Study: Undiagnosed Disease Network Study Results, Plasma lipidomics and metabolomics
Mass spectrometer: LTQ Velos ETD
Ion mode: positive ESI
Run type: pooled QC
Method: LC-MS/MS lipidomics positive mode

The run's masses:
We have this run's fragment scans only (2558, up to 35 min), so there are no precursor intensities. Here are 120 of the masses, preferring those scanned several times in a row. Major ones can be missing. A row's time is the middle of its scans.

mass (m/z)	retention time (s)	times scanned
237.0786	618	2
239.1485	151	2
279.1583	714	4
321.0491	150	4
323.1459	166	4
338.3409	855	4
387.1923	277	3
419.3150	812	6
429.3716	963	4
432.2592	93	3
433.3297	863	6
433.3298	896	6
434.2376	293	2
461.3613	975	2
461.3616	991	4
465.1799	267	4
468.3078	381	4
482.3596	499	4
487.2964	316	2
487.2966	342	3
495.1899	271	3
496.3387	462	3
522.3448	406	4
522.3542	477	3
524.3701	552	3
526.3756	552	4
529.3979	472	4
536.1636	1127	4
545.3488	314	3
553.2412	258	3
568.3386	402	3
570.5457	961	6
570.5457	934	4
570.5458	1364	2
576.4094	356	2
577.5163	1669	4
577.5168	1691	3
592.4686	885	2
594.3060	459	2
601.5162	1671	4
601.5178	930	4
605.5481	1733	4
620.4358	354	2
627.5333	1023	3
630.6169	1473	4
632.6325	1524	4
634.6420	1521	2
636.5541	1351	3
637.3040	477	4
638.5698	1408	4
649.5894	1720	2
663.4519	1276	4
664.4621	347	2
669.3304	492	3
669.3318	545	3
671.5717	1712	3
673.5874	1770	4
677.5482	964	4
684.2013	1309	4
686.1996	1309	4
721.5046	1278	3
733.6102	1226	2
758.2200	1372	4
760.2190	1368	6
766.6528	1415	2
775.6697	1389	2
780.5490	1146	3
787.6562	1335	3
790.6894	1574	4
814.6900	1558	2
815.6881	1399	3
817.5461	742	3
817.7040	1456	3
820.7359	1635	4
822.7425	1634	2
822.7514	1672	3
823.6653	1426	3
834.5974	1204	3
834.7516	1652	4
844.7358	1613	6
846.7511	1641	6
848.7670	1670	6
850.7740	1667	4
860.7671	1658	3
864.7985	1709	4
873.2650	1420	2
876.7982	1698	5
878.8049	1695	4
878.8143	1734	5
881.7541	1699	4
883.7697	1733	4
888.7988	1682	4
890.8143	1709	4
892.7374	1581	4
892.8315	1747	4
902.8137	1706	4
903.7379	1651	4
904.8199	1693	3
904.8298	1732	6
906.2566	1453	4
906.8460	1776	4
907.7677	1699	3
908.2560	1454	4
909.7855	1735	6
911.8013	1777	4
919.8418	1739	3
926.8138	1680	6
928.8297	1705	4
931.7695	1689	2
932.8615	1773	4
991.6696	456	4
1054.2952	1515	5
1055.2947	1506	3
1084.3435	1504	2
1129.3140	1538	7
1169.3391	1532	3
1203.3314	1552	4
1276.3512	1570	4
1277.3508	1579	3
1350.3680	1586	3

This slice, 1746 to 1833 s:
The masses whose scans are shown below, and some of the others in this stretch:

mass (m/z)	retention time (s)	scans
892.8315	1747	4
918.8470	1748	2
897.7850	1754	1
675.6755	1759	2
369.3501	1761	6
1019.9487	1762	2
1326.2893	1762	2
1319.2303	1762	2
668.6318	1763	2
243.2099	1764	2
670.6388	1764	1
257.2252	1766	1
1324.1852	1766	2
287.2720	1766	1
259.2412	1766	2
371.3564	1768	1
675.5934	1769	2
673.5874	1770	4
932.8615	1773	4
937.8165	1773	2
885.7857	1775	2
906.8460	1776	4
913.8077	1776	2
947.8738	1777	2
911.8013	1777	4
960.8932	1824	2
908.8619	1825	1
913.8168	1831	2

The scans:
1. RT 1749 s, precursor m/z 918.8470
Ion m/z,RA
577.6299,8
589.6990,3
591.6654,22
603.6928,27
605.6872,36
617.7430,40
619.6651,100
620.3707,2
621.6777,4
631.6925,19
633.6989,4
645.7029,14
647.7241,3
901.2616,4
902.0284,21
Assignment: Best ion formula, uncertain: C58H112NO6+.

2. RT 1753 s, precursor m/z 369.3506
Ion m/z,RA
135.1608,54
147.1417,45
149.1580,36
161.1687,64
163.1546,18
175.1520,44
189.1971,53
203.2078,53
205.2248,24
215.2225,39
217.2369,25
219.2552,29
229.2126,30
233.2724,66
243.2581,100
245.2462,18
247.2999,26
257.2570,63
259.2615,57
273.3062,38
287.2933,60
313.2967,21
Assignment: Best ion formula, uncertain: C27H45+. This scan alone may not settle the call. Much of the strong signal is not assigned to this ion.

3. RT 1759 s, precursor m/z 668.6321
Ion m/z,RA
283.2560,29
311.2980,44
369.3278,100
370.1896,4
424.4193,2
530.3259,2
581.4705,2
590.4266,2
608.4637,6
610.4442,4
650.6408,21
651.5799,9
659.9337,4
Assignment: Best ion formula, uncertain: C45H82NO2+. This scan alone may not settle the call. Much of the strong signal is not assigned to this ion.

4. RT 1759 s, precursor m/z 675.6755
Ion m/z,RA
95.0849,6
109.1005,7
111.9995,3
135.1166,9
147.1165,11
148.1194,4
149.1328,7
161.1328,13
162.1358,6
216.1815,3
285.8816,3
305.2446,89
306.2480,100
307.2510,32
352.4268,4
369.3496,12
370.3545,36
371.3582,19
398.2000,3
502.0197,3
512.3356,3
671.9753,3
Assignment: Small ions: 161.1328 C12H17+, 149.1328 C11H17+, 147.1165 C11H15+, 135.1166 C10H15+, 109.1005 C8H13+, 95.0849 C7H11+.

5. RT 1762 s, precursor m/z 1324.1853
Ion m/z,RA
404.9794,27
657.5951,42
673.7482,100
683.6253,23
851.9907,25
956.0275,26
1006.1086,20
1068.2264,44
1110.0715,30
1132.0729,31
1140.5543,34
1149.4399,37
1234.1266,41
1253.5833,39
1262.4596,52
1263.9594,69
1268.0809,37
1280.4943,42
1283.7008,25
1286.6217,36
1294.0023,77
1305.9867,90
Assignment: Best ion formula, uncertain: C90H156NaO4+. This ion alone may not settle the call.

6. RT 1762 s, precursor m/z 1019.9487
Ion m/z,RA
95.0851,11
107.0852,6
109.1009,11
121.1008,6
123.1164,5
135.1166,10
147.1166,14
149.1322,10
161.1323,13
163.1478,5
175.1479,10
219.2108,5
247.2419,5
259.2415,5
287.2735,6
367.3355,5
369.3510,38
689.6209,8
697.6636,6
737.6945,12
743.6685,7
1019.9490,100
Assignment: C72H123O2+; most likely C72H122O2 as [M+H]+. No structure assigned. This scan alone may not settle the call. Estimated probability 0.71.
Possible structures for C72H122O2 [M+H]+ (probability): CC(C)CCCC(C)C1CCC2C3CC=C4CC(CCCCCCCCC=CCCCCCCCC(=O)OC5CCC6(C)C(=CCC7C6CCC6(C)C(C(C)CCCC(C)C)CCC76)C5)CCC4(C)C3CCC12C 0.25; other 0.75
Assigned peaks: 1019.9490 C72H123O2+ precursor; 743.6685 C52H87O2+; 737.6945 C54H89+; 697.6636 C51H85+; 689.6209 C48H81O2+; 369.3510 C27H45+; 367.3355 C27H43+; 287.2735 C21H35+; 259.2415 C19H31+; 247.2419 C18H31+; 219.2108 C16H27+; 175.1479 C13H19+; 163.1478 C12H19+; 161.1323 C12H17+; 149.1322 C11H17+; 147.1166 C11H15+; 135.1166 C10H15+; 123.1164 C9H15+; 121.1008 C9H13+; 109.1009 C8H13+; 107.0852 C8H11+; 95.0851 C7H11+

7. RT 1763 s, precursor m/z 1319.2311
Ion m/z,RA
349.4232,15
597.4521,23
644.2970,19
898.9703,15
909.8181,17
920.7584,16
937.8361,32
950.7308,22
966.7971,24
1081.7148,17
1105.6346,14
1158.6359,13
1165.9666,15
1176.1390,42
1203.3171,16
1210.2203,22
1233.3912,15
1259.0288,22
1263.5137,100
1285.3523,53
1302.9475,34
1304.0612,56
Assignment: Ion formula C90H160NO4+; adduct and structure open. This ion alone may not settle the call. Much of the strong signal is not assigned to this ion.

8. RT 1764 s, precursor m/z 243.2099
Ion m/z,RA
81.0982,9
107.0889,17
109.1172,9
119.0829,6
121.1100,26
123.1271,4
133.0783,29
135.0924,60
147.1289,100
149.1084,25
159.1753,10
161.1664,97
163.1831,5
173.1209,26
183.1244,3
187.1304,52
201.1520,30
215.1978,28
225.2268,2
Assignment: Ion formula C18H27+; adduct and structure open. This scan alone may not settle the call. Much of the strong signal is not assigned to this ion.

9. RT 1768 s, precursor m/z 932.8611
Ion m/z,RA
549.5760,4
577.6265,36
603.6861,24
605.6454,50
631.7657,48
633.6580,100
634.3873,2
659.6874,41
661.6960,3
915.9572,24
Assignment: Best ion formula, uncertain: C59H114NO6+. This scan alone may not settle the call.

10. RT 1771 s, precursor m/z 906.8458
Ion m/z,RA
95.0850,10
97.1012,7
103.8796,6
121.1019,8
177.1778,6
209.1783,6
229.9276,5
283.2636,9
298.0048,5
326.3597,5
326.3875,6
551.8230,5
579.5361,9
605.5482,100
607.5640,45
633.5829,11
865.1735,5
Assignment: [M+NH4]+ of TG 54:1, C57H108O6 (rule-based lipid annotation). Sum composition; the individual chains are not resolved.
Assigned peaks: 633.5829 C41H77O4+; 607.5640 C39H75O4+; 605.5482 C39H73O4+; 283.2636 C18H35O2+; 121.1019 C9H13+; 97.1012 C7H13+; 95.0850 C7H11+

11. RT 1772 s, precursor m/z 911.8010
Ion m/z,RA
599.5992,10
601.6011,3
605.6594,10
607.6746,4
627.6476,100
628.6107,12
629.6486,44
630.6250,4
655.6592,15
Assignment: Elutes with scan 10, and the two masses fit one molecule, C57H108O6, as [M+NH4]+ there and [M+Na]+ here. Going by this scan only: Best ion formula, uncertain: C59H107O6+. This scan alone may not settle the call.

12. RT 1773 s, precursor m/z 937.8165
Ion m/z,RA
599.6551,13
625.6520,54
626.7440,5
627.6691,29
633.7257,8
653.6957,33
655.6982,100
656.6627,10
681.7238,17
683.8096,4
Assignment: Ion formula C59H110NaO6+; adduct and structure open. This scan alone may not settle the call.

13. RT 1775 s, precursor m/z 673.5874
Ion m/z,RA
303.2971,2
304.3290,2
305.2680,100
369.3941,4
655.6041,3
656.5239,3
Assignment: Ion formula C45H78NaO2+; adduct and structure open. This scan alone may not settle the call. Much of the strong signal is not assigned to this ion.

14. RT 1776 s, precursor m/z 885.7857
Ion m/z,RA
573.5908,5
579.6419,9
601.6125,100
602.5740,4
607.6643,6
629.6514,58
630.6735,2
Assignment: Ion formula C55H106NaO6+; adduct and structure open. This scan alone may not settle the call.

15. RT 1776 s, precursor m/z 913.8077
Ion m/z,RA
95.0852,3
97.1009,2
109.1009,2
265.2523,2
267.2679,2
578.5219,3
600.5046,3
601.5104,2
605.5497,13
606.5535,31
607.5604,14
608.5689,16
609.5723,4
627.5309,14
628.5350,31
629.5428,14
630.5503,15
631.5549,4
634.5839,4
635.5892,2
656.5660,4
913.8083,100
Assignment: Best ion formula, uncertain: C57H108NaO6+. The selected precursor is its M+2 isotope peak.

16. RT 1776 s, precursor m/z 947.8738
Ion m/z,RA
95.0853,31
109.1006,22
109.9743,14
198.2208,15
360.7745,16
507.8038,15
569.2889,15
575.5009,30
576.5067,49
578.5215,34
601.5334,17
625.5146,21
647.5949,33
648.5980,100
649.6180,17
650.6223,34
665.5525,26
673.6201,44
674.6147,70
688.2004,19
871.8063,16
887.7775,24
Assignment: Best ion formula, uncertain: C59H115N2O6+. This ion alone may not settle the call. Estimated probability 0.87.
Assigned peaks: 871.8063 C57H107O5+; 647.5949 C42H79O4+; 625.5146 C36H69N2O6+; 575.5009 C37H67O4+; 198.2208 C13H28N+; 109.1006 C8H13+; 95.0853 C7H11+

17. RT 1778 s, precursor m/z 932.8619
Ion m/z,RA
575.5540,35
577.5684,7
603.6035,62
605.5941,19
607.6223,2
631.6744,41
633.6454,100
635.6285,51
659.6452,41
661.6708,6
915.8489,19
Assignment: Best ion formula, uncertain: C59H114NO6+.

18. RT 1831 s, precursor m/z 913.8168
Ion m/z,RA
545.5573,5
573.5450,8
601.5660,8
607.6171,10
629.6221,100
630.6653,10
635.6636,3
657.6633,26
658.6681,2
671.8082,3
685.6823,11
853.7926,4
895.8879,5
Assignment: Best ion formula, uncertain: C57H110NaO6+. Estimated probability 0.90.
Assigned peaks: 573.5450 C35H73O5+

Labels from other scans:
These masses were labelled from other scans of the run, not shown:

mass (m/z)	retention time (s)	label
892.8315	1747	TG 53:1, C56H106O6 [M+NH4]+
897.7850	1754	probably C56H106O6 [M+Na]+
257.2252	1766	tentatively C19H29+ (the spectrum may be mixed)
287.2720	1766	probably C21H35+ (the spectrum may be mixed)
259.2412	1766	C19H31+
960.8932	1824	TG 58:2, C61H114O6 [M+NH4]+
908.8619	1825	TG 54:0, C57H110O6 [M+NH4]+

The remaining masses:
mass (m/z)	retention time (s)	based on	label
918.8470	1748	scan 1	tentatively C58H112NO6+
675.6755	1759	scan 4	unknown
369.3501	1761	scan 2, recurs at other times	tentatively C27H45+ (the spectrum may be mixed) (perhaps background, or a peak's tail)
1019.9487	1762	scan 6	probably C72H122O2 [M+H]+
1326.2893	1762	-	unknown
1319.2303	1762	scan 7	probably C90H160NO4+ (the spectrum may be mixed)
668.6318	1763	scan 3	tentatively C45H82NO2+ (the spectrum may be mixed)
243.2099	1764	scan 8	probably C18H27+ (the spectrum may be mixed)
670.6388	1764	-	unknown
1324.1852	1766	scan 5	tentatively C90H156NaO4+
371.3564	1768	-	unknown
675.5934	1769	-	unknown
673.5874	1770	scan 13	probably C45H78NaO2+ (the spectrum may be mixed)
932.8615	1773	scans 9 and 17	tentatively C59H114NO6+
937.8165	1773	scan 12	probably C59H110NaO6+
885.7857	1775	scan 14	probably C55H106NaO6+
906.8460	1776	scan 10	TG 54:1, C57H108O6 [M+NH4]+
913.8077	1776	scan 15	perhaps an isotope peak of C57H108NaO6+
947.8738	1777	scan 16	tentatively C59H115N2O6+
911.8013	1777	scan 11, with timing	tentatively C59H107O6+, though it may just be [M+Na]+ of the molecule that gives 906.8460 (TG 54:1)
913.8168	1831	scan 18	tentatively C57H110NaO6+